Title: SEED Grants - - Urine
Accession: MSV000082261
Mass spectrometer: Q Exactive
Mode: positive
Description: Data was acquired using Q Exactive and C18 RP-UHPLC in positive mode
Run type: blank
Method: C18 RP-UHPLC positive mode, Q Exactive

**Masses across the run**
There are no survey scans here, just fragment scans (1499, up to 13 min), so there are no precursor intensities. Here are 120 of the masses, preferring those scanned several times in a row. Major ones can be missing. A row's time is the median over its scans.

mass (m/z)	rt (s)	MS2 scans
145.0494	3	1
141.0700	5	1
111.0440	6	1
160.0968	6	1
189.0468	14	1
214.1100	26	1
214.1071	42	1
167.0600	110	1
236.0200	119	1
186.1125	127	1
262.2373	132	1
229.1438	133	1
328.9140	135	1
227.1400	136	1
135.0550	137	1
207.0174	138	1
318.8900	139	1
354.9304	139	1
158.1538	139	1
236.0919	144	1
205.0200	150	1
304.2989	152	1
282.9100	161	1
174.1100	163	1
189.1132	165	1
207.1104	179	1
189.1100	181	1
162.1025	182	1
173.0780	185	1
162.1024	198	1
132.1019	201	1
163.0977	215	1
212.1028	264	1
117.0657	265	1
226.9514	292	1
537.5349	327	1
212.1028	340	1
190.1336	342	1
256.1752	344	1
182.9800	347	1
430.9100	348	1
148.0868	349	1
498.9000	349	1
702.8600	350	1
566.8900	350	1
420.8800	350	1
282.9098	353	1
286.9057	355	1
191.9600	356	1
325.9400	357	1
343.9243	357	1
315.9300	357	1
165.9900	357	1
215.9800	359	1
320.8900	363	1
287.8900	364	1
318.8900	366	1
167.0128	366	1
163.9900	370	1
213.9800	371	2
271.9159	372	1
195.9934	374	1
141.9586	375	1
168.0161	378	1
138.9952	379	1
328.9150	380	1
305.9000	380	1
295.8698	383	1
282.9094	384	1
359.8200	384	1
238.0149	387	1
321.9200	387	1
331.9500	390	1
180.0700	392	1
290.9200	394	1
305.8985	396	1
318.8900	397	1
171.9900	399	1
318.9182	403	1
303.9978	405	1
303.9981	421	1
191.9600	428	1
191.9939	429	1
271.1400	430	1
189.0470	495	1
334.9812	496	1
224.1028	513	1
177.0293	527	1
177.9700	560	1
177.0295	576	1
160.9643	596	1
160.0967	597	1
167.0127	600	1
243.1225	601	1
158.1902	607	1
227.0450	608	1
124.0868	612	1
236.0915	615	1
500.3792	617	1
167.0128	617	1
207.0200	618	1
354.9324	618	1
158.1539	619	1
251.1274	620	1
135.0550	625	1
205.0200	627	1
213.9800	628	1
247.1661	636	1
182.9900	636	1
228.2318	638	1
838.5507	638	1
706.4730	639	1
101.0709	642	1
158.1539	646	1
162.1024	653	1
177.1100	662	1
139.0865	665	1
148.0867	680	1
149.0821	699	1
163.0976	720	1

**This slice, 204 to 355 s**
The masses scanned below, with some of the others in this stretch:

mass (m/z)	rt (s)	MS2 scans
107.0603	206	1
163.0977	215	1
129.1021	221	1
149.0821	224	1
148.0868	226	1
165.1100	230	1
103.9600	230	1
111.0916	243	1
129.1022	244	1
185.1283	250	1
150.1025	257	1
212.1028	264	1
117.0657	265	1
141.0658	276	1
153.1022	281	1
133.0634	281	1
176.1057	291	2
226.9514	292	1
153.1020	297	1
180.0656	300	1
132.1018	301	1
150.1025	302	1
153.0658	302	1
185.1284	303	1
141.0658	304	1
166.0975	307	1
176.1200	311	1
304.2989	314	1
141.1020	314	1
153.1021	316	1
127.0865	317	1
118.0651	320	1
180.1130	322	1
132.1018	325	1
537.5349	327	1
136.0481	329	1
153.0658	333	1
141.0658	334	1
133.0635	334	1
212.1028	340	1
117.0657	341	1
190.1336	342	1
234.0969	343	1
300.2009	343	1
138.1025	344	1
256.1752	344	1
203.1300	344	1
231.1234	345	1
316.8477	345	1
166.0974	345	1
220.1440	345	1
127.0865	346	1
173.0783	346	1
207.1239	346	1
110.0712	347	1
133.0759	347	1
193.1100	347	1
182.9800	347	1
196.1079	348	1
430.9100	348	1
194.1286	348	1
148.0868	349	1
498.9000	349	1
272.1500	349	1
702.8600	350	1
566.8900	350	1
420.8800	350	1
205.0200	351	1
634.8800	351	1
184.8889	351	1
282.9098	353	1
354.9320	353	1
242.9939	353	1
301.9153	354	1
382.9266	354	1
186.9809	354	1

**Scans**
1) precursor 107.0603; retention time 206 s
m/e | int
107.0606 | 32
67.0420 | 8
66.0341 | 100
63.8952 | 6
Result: Composition C6H7N2+; not identified further. Confidence 0.98.
Assigned peaks:
  m/z 66.0341 C4H4N+ loss of C2H3N
  m/z 107.0606 C6H7N2+ (precursor)

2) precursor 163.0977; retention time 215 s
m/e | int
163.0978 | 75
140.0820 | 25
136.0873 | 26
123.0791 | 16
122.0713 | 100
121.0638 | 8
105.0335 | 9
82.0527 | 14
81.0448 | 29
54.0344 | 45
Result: Composition C8H11N4+; not identified further. Confidence 1.00.
Assigned peaks:
  m/z 54.0344 C3H4N+
  m/z 81.0448 C4H5N2+ loss of C4H6N2
  m/z 122.0713 C6H8N3+ loss of C2H3N
  m/z 123.0791 C6H9N3+•
  m/z 136.0873 C7H10N3+ loss of HCN
  m/z 163.0978 C8H11N4+ (precursor)

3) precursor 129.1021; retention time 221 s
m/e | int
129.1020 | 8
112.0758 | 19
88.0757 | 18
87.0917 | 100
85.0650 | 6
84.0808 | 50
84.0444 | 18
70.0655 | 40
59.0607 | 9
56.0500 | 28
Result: Composition C6H13N2O+; not identified further. Confidence 1.00.
Assigned peaks:
  m/z 56.0500 C3H6N+ loss of C3H7NO
  m/z 59.0607 C2H7N2+ loss of C4H6O
  m/z 70.0655 C4H8N+ loss of C2H5NO
  m/z 84.0444 C4H6NO+ loss of C2H7N
  m/z 84.0808 C5H10N+ loss of CH3NO
  m/z 85.0650 C5H9O+ loss of CH4N2
  m/z 87.0917 C4H11N2+ loss of C2H2O
  m/z 88.0757 C4H10NO+ loss of C2H3N
  m/z 112.0758 C6H10NO+ loss of NH3
  m/z 129.1020 C6H13N2O+ (precursor)

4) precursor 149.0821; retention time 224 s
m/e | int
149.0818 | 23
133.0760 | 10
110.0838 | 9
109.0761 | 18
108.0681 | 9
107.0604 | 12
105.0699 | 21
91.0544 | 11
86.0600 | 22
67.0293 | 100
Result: Composition C7H9N4+; not identified further. Confidence 0.99.
Ranked candidates for C7H8N4 [M+H]+:
  (2,6-dimethylpyrimidin-4-yl)cyanamide, Cc1cc(NC#N)nc(C)n1 (11%)
  (4,6-Dimethylpyrimidin-2-yl)cyanamide, Cc1cc(C)nc(NC#N)n1 (8%)
  5,7-dimethyl-[1,2,4]triazolo[1,5-a]pyrimidine, Cc1cc(C)n2ncnc2n1 (7%)
  something else (74%)
Assigned peaks:
  m/z 67.0293 C3H3N2+ loss of C4H6N2
  m/z 107.0604 C6H7N2+ loss of CH2N2
  m/z 109.0761 C6H9N2+ loss of CN2
  m/z 149.0818 C7H9N4+ (precursor)

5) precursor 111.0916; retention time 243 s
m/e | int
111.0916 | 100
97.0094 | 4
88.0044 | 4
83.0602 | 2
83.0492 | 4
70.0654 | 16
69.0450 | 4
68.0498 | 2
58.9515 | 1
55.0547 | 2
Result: Composition C6H11N2+; not identified further. Confidence 1.00.
Assigned peaks:
  m/z 55.0547 C4H7+ loss of C2H4N2
  m/z 68.0498 C4H6N+ loss of C2H5N
  m/z 69.0450 C3H5N2+ loss of C3H6
  m/z 70.0654 C4H8N+ loss of C2H3N
  m/z 83.0602 C4H7N2+ loss of C2H4
  m/z 111.0916 C6H11N2+ (precursor)

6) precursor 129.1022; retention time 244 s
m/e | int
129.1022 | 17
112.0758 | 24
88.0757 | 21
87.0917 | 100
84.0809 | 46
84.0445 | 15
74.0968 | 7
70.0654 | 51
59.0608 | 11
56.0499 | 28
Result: Composition C6H13N2O+; not identified further. Confidence 1.00.
Assigned peaks:
  m/z 56.0499 C3H6N+ loss of C3H7NO
  m/z 59.0608 C2H7N2+ loss of C4H6O
  m/z 70.0654 C4H8N+ loss of C2H5NO
  m/z 74.0968 C4H12N+ loss of C2HNO
  m/z 84.0445 C4H6NO+ loss of C2H7N
  m/z 84.0809 C5H10N+ loss of CH3NO
  m/z 87.0917 C4H11N2+ loss of C2H2O
  m/z 88.0757 C4H10NO+ loss of C2H3N
  m/z 112.0758 C6H10NO+ loss of NH3
  m/z 129.1022 C6H13N2O+ (precursor)

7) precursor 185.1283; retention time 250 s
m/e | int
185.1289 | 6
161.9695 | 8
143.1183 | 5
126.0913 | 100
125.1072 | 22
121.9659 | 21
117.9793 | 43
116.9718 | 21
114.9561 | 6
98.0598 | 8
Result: Likely formula C9H16N2O2 ([M+H]+, ion C9H17N2O2+). Confidence 0.90.
Ranked candidates for C9H16N2O2 [M+H]+:
  N-[3-(2-oxopyrrolidin-1-yl)propyl]acetamide, CC(=O)NCCCN1CCCC1=O (55%)
  something else (45%)
Assigned peaks:
  m/z 98.0598 C5H8NO+ loss of C4H9NO
  m/z 125.1072 C7H13N2+ loss of C2H4O2
  m/z 126.0913 C7H12NO+ loss of C2H5NO
  m/z 143.1183 C7H15N2O+ loss of C2H2O
  m/z 185.1289 C9H17N2O2+ (precursor)

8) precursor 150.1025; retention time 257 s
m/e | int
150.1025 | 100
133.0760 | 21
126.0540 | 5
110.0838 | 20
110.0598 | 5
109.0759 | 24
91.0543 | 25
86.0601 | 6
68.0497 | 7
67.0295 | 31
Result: Composition C8H12N3+; not identified further. Confidence 0.99.
Assigned peaks:
  m/z 67.0295 C3H3N2+ loss of C5H9N
  m/z 68.0497 C4H6N+ loss of C4H6N2
  m/z 91.0543 C7H7+ loss of CH5N3
  m/z 109.0759 C6H9N2+ loss of C2H3N
  m/z 133.0760 C8H9N2+ loss of NH3
  m/z 150.1025 C8H12N3+ (precursor)

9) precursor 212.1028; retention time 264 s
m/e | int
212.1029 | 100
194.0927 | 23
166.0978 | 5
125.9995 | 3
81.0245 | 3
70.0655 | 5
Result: Likely formula C9H13N3O3 ([M+H]+, ion C9H14N3O3+). Confidence 0.89.
Assigned peaks:
  m/z 70.0655 C4H8N+
  m/z 166.0978 C8H12N3O+ loss of CH2O2
  m/z 194.0927 C9H12N3O2+ loss of H2O
  m/z 212.1029 C9H14N3O3+ (precursor)

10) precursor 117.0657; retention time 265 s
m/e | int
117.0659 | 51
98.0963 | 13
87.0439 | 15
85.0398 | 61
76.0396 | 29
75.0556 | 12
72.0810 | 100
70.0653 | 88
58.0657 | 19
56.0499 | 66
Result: Likely formula C4H8N2O2 ([M+H]+, ion C4H9N2O2+).

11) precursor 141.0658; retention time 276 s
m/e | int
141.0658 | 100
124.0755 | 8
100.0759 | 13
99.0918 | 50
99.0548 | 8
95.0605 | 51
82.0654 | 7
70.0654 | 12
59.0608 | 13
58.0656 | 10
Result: Likely formula C6H8N2O2 ([M+H]+, ion C6H9N2O2+). Confidence 0.97.
Ranked candidates for C6H8N2O2 [M+H]+:
  Methylimidazoleacetic acid, Cn1cnc(CC(=O)O)c1 (25%)
  imidazole propionate, O=C(O)CCc1c[nH]cn1 (8%)
  something else (67%)
Assigned peaks:
  m/z 58.0656 C3H8N+ loss of C3HNO2
  m/z 59.0608 C2H7N2+ loss of C4H2O2
  m/z 70.0654 C4H8N+ loss of C2HNO2
  m/z 82.0654 C5H8N+ loss of CHNO2
  m/z 95.0605 C5H7N2+ loss of CH2O2
  m/z 99.0548 C4H7N2O+ loss of C2H2O
  m/z 141.0658 C6H9N2O2+ (precursor)

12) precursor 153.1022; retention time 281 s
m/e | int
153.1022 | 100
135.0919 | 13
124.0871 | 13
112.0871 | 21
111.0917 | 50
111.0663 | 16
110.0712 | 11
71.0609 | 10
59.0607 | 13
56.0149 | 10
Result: Likely formula C8H12N2O ([M+H]+, ion C8H13N2O+). Confidence 0.78.
Ranked candidates for C8H12N2O [M+H]+:
  1-(6-methylimino-2,3-dihydro-1H-pyridin-5-yl)ethanone, CN=C1NCCC=C1C(C)=O (7%)
  1-(5-propyl-1H-imidazol-4-yl)ethanone, CCCc1[nH]cnc1C(C)=O (4%)
  N-(3,4-dihydro-2H-azepin-7-yl)acetamide, CC(=O)NC1=NCCCC=C1 (4%)
  something else (85%)
Assigned peaks:
  m/z 59.0607 C2H7N2+ loss of C6H6O
  m/z 71.0609 C3H7N2+ loss of C5H6O
  m/z 111.0917 C6H11N2+ loss of C2H2O
  m/z 135.0919 C8H11N2+ loss of H2O
  m/z 153.1022 C8H13N2O+ (precursor)

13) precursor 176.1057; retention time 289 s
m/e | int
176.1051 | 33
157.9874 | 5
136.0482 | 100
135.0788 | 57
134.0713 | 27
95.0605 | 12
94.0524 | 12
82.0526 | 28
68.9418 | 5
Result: Small ions: 134.0713 C7H8N3+. No confident formula. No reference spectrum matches.

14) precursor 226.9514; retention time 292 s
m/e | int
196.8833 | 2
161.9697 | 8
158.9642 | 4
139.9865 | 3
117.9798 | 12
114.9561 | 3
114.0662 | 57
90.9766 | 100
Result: Reads as salt cluster ion. Confidence 0.80.

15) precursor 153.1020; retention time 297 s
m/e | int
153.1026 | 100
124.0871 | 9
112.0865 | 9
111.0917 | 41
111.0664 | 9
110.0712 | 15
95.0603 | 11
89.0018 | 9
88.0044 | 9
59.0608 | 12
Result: Likely formula C8H12N2O ([M+H]+, ion C8H13N2O+). This scan alone may not settle the call. Confidence 0.74.
Assigned peaks:
  m/z 59.0608 C2H7N2+ loss of C6H6O
  m/z 95.0603 C5H7N2+ loss of C3H6O
  m/z 111.0917 C6H11N2+ loss of C2H2O
  m/z 153.1026 C8H13N2O+ (precursor)

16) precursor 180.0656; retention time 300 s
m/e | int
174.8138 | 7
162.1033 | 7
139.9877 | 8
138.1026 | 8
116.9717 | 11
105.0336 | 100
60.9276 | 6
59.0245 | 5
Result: Composition C9H10NO3+; not identified further. Confidence 1.00. Class: Benzene and substituted derivatives.
Assigned peaks:
  m/z 105.0336 C7H5O+ loss of C2H5NO2

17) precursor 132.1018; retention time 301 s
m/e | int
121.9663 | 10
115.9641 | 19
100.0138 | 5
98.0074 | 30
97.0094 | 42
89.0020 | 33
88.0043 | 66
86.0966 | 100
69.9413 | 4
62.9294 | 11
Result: Likely formula C6H13NO2 ([M+H]+, ion C6H14NO2+). Some main peaks are unassigned, so the spectrum may be mixed.

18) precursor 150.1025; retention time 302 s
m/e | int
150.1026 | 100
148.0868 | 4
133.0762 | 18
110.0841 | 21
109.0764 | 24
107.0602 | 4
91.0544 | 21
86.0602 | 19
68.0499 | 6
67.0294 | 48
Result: Composition C8H12N3+; not identified further. Confidence 1.00.
Assigned peaks:
  m/z 67.0294 C3H3N2+ loss of C5H9N
  m/z 68.0499 C4H6N+ loss of C4H6N2
  m/z 91.0544 C7H7+ loss of CH5N3
  m/z 107.0602 C6H7N2+ loss of C2H5N
  m/z 109.0764 C6H9N2+ loss of C2H3N
  m/z 133.0762 C8H9N2+ loss of NH3
  m/z 150.1026 C8H12N3+ (precursor)

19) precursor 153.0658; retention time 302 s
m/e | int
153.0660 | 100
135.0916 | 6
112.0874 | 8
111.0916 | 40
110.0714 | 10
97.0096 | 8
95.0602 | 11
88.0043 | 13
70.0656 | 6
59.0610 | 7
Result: Composition C7H9N2O2+; not identified further. This scan alone may not settle the call.

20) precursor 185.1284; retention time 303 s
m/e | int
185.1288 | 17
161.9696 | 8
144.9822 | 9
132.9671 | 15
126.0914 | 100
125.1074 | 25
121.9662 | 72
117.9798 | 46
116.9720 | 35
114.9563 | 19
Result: Likely formula C9H16N2O2 ([M+H]+, ion C9H17N2O2+). Some main peaks are unassigned, so the spectrum may be mixed.

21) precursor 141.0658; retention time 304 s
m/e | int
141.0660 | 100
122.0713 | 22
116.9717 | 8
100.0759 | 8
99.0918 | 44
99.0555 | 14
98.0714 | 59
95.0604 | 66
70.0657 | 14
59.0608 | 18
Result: Likely formula C6H8N2O2 ([M+H]+, ion C6H9N2O2+).

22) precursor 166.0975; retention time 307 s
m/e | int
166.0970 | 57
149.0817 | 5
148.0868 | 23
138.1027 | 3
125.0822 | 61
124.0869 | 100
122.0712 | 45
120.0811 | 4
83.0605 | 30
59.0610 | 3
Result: Likely formula C8H11N3O ([M+H]+, ion C8H12N3O+). Confidence 0.88.
Ranked candidates for C8H11N3O [M+H]+:
  N-[(2-methylpyrimidin-4-yl)methyl]acetamide, CC(=O)NCc1ccnc(C)n1 (5%)
  CC(=O)Cc1cnc(C)nc1N (in silico) (5%)
  Cc1ncc(CCC=O)c(N)n1 (in silico) (3%)
  something else (87%)
Assigned peaks:
  m/z 83.0605 C4H7N2+ loss of C4H5NO
  m/z 122.0712 C6H8N3+ loss of C2H4O
  m/z 124.0869 C6H10N3+ loss of C2H2O
  m/z 148.0868 C8H10N3+ loss of H2O
  m/z 166.0970 C8H12N3O+ (precursor)

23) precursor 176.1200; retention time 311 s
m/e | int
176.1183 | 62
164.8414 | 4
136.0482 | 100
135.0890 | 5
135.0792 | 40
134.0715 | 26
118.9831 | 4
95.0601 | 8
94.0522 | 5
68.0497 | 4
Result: Likely formula C10H13N3 ([M+H]+, ion C10H14N3+).

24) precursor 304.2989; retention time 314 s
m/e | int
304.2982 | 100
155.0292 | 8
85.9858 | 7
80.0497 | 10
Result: Composition C21H38N+; not identified further.

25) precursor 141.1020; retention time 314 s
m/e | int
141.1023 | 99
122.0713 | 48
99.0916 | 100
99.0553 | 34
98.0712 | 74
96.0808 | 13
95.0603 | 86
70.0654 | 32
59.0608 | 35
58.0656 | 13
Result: Likely formula C7H12N2O ([M+H]+, ion C7H13N2O+). Confidence 0.72.
Assigned peaks:
  m/z 58.0656 C3H8N+ loss of C4H5NO
  m/z 59.0608 C2H7N2+ loss of C5H6O
  m/z 70.0654 C4H8N+ loss of C3H5NO
  m/z 95.0603 C5H7N2+ loss of C2H6O
  m/z 96.0808 C6H10N+ loss of CH3NO
  m/z 99.0553 C4H7N2O+ loss of C3H6
  m/z 99.0916 C5H11N2+ loss of C2H2O
  m/z 141.1023 C7H13N2O+ (precursor)

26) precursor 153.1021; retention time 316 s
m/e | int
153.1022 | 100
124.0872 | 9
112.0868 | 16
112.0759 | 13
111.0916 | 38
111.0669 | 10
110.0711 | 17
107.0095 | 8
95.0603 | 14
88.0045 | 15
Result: Ion formula probably C8H13N2O+. This scan alone may not settle the call. Confidence 0.73.
Assigned peaks:
  m/z 95.0603 C5H7N2+ loss of C3H6O
  m/z 111.0916 C6H11N2+ loss of C2H2O
  m/z 112.0759 C6H10NO+ loss of C2H3N
  m/z 153.1022 C8H13N2O+ (precursor)

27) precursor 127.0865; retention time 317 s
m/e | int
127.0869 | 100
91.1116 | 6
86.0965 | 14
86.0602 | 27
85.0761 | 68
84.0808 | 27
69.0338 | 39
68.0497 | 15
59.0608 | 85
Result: Composition C6H11N2O+; not identified further. Confidence 1.00.
Assigned peaks:
  m/z 59.0608 C2H7N2+ loss of C4H4O
  m/z 68.0497 C4H6N+ loss of C2H5NO
  m/z 69.0338 C4H5O+ loss of C2H6N2
  m/z 84.0808 C5H10N+ loss of HNCO
  m/z 85.0761 C4H9N2+ loss of C2H2O
  m/z 86.0602 C4H8NO+ loss of C2H3N
  m/z 127.0869 C6H11N2O+ (precursor)

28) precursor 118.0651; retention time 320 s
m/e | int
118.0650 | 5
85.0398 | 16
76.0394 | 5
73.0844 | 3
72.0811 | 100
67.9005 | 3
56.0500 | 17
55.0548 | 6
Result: Ion formula probably C8H8N+. This scan alone may not settle the call. Some main peaks are unassigned, so the spectrum may be mixed.

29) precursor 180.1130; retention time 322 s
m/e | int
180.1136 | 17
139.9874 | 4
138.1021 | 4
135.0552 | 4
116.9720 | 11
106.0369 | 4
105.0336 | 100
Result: Likely formula C9H13N3O ([M+H]+, ion C9H14N3O+). Confidence 0.84.
Assigned peaks:
  m/z 105.0336 C7H5O+ loss of C2H9N3
  m/z 135.0552 C7H7N2O+ loss of C2H7N
  m/z 180.1136 C9H14N3O+ (precursor)

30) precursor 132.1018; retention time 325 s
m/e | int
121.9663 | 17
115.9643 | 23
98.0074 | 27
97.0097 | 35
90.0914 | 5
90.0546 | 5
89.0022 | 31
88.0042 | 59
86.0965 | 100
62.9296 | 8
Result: Likely formula C6H13NO2 ([M+H]+, ion C6H14NO2+). Some main peaks are unassigned, so the spectrum may be mixed.

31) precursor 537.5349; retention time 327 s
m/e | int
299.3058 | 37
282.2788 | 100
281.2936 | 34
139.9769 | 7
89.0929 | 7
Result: Tentatively N-[2-(hexadecanoylamino)ethyl]hexadecanamide, CCCCCCCCCCCCCCCC(=O)NCCNC(=O)CCCCCCCCCCCCCCC or a related isomer (C34H68N2O2, [M+H]+). Confidence 0.58.
Assigned peaks:
  m/z 282.2788 C18H36NO+
  m/z 299.3058 C18H39N2O+

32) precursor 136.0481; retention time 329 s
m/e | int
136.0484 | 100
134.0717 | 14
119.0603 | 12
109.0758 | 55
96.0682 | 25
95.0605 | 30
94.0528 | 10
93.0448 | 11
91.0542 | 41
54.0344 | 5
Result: Small ions: 54.0344 C3H4N+. No confident formula. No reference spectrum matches.

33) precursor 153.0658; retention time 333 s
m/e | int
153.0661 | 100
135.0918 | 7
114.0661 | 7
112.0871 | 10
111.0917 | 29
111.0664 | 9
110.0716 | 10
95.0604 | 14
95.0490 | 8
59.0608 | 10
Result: Composition C7H9N2O2+; not identified further. This scan alone may not settle the call.

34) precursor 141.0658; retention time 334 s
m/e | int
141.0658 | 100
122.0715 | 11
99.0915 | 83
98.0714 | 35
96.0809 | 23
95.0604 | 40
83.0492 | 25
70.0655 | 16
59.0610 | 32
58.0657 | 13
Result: Likely formula C6H8N2O2 ([M+H]+, ion C6H9N2O2+).

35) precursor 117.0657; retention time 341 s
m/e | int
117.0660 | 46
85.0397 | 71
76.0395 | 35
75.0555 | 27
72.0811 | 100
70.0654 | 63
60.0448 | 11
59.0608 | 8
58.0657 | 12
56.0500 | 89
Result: Composition C4H9N2O2+; not identified further. Confidence 1.00.
Assigned peaks:
  m/z 56.0500 C3H6N+ loss of CH3NO2
  m/z 58.0657 C3H8N+ loss of CHNO2
  m/z 59.0608 C2H7N2+ loss of C2H2O2
  m/z 60.0448 C2H6NO+ loss of C2H3NO
  m/z 75.0555 C2H7N2O+ loss of C2H2O
  m/z 76.0395 C2H6NO2+ loss of C2H3N
  m/z 85.0397 C3H5N2O+ loss of CH4O
  m/z 117.0660 C4H9N2O2+ (precursor)

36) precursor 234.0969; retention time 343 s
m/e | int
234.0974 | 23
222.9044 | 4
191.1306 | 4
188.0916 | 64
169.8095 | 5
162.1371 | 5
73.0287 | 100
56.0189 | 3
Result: Composition C9H16NO6+; not identified further. Confidence 0.92.
Assigned peaks:
  m/z 73.0287 C3H5O2+
  m/z 188.0916 C8H14NO4+ loss of CH2O2
  m/z 234.0974 C9H16NO6+ (precursor)

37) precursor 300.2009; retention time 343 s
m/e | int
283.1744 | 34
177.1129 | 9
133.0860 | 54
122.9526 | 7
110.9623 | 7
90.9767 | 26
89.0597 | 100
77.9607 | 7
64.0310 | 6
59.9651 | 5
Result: C12H26O7, seen as [M+NH4]+; assigned to Hexaethylene glycol, OCCOCCOCCOCCOCCOCCO. Confidence 0.94.
Ranked candidates for C12H26O7 [M+NH4]+:
  Hexaethylene glycol, OCCOCCOCCOCCOCCOCCO (94%)
  something else (6%)
Assigned peaks:
  m/z 89.0597 C4H9O2+ (piece *CCOCCO)
  m/z 133.0860 C6H13O3+ (piece *CCOCCOCCO)
  m/z 283.1744 C12H27O7+ loss of NH3

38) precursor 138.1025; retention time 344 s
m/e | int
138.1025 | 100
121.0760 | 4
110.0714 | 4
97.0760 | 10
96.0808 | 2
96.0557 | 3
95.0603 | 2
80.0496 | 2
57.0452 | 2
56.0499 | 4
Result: Composition C7H12N3+; not identified further. Confidence 1.00.
Assigned peaks:
  m/z 56.0499 C3H6N+ loss of C4H6N2
  m/z 57.0452 C2H5N2+ loss of C5H7N
  m/z 80.0496 C5H6N+ loss of C2H6N2
  m/z 95.0603 C5H7N2+ loss of C2H5N
  m/z 96.0557 C4H6N3+ loss of C3H6
  m/z 96.0808 C6H10N+ loss of CH2N2
  m/z 97.0760 C5H9N2+ loss of C2H3N
  m/z 110.0714 C5H8N3+ loss of C2H4
  m/z 121.0760 C7H9N2+ loss of NH3
  m/z 138.1025 C7H12N3+ (precursor)

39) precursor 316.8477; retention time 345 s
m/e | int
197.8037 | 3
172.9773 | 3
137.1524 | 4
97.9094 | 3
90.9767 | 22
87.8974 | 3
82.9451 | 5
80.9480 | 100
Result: Reads as inorganic or metal-containing ion. Confidence 0.80.

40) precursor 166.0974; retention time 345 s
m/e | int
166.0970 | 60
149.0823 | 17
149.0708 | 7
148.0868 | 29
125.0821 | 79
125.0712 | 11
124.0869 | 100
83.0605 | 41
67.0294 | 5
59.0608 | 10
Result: Composition C8H12N3O+; not identified further. Confidence 1.00.
Assigned peaks:
  m/z 59.0608 C2H7N2+
  m/z 67.0294 C3H3N2+ loss of C5H9NO
  m/z 83.0605 C4H7N2+ loss of C4H5NO
  m/z 124.0869 C6H10N3+ loss of C2H2O
  m/z 125.0712 C6H9N2O+ loss of C2H3N
  m/z 148.0868 C8H10N3+ loss of H2O
  m/z 149.0708 C8H9N2O+ loss of NH3
  m/z 166.0970 C8H12N3O+ (precursor)

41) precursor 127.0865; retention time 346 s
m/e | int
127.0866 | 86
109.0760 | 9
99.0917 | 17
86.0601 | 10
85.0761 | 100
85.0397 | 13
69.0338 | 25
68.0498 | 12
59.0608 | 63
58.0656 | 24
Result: Composition C6H11N2O+; not identified further. Confidence 1.00.
Assigned peaks:
  m/z 58.0656 C3H8N+ loss of C3H3NO
  m/z 59.0608 C2H7N2+ loss of C4H4O
  m/z 68.0498 C4H6N+ loss of C2H5NO
  m/z 69.0338 C4H5O+ loss of C2H6N2
  m/z 85.0397 C3H5N2O+ loss of C3H6
  m/z 85.0761 C4H9N2+ loss of C2H2O
  m/z 86.0601 C4H8NO+ loss of C2H3N
  m/z 99.0917 C5H11N2+ loss of CO
  m/z 109.0760 C6H9N2+ loss of H2O
  m/z 127.0866 C6H11N2O+ (precursor)

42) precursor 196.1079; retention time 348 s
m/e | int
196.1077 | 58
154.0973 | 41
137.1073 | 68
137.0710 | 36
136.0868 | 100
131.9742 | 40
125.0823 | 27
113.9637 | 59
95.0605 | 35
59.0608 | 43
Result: Likely formula C9H13N3O2 ([M+H]+, ion C9H14N3O2+). Confidence 0.80.
Assigned peaks:
  m/z 59.0608 C2H7N2+
  m/z 95.0605 C5H7N2+
  m/z 136.0868 C7H10N3+ loss of C2H4O2
  m/z 137.0710 C7H9N2O+ loss of C2H5NO
  m/z 137.1073 C8H13N2+ loss of CHNO2
  m/z 154.0973 C7H12N3O+ loss of C2H2O
  m/z 196.1077 C9H14N3O2+ (precursor)

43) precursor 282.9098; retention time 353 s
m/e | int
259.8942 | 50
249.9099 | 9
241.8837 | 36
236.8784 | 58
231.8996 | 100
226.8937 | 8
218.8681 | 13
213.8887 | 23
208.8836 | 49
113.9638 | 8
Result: Reads as inorganic or metal-containing ion. Confidence 0.80.

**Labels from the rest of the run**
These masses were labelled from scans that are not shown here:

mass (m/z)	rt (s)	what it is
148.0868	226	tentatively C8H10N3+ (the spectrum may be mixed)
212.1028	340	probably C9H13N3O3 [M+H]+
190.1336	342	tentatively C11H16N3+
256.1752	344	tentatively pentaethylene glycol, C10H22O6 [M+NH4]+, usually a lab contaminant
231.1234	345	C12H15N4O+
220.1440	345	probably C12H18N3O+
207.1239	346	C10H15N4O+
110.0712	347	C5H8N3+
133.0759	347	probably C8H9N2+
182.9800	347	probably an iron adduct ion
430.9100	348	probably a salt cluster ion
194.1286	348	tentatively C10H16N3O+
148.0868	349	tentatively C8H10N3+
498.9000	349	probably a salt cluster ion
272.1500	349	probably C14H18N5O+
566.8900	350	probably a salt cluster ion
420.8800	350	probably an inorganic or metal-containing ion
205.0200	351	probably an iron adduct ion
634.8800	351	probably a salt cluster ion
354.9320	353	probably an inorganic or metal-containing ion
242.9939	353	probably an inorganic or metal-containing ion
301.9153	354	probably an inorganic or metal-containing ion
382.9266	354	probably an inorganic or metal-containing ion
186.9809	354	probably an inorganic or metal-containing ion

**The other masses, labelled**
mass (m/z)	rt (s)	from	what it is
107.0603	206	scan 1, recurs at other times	C6H7N2+ (perhaps background, or a peak's tail)
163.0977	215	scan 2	C8H11N4+
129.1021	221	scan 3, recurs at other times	C6H13N2O+ (perhaps background, or a peak's tail)
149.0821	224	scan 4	C7H9N4+
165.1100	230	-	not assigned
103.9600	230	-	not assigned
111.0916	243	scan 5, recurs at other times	C6H11N2+ (perhaps background, or a peak's tail)
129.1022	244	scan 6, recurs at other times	C6H13N2O+ (perhaps background, or a peak's tail)
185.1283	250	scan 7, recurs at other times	probably C9H16N2O2 [M+H]+ (perhaps background, or a peak's tail)
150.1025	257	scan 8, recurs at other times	C8H12N3+ (perhaps background, or a peak's tail)
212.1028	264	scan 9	probably C9H13N3O3 [M+H]+
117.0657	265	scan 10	probably C4H8N2O2 [M+H]+
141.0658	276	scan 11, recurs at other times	probably C6H8N2O2 [M+H]+ (perhaps background, or a peak's tail)
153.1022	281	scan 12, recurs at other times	probably C8H12N2O [M+H]+ (perhaps background, or a peak's tail)
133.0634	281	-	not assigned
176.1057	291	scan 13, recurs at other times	not assigned (perhaps background, or a peak's tail)
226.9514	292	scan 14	probably a salt cluster ion
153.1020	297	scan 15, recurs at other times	probably C8H12N2O [M+H]+ (perhaps background, or a peak's tail)
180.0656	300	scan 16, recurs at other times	C9H10NO3+ (perhaps background, or a peak's tail)
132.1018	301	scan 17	probably C6H13NO2 [M+H]+ (the spectrum may be mixed)
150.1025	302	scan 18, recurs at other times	C8H12N3+ (perhaps background, or a peak's tail)
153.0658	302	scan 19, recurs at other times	probably C7H9N2O2+ (perhaps background, or a peak's tail)
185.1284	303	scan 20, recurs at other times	probably C9H16N2O2 [M+H]+ (the spectrum may be mixed) (perhaps background, or a peak's tail)
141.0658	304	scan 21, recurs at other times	probably C6H8N2O2 [M+H]+ (perhaps background, or a peak's tail)
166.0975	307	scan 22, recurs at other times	probably C8H11N3O [M+H]+ (perhaps background, or a peak's tail)
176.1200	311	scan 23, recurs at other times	probably C10H13N3 [M+H]+ (perhaps background, or a peak's tail)
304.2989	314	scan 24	probably C21H38N+
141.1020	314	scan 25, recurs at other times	probably C7H12N2O [M+H]+ (perhaps background, or a peak's tail)
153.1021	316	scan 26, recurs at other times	tentatively C8H13N2O+ (perhaps background, or a peak's tail)
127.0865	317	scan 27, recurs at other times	C6H11N2O+ (perhaps background, or a peak's tail)
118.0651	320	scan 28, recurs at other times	tentatively C8H8N+ (the spectrum may be mixed) (perhaps background, or a peak's tail)
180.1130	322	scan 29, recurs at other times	probably C9H13N3O [M+H]+ (perhaps background, or a peak's tail)
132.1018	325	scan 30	probably C6H13NO2 [M+H]+ (the spectrum may be mixed)
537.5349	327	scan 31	tentatively N-[2-(hexadecanoylamino)ethyl]hexadecanamide or an isomer, C34H68N2O2 [M+H]+, usually a lab contaminant
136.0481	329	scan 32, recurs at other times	not assigned (perhaps background, or a peak's tail)
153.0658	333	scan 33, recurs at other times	probably C7H9N2O2+ (perhaps background, or a peak's tail)
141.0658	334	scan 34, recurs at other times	probably C6H8N2O2 [M+H]+ (perhaps background, or a peak's tail)
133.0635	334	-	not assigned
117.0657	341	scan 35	C4H9N2O2+
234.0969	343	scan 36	C9H16NO6+
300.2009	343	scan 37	Hexaethylene glycol, C12H26O7 [M+NH4]+, usually a lab contaminant
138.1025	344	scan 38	C7H12N3+
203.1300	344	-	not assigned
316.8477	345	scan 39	probably an inorganic or metal-containing ion
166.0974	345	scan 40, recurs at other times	C8H12N3O+ (perhaps background, or a peak's tail)
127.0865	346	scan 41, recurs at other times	C6H11N2O+ (perhaps background, or a peak's tail)
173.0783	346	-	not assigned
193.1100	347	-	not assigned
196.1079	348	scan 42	probably C9H13N3O2 [M+H]+
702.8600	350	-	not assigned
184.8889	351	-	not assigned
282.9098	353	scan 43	probably an inorganic or metal-containing ion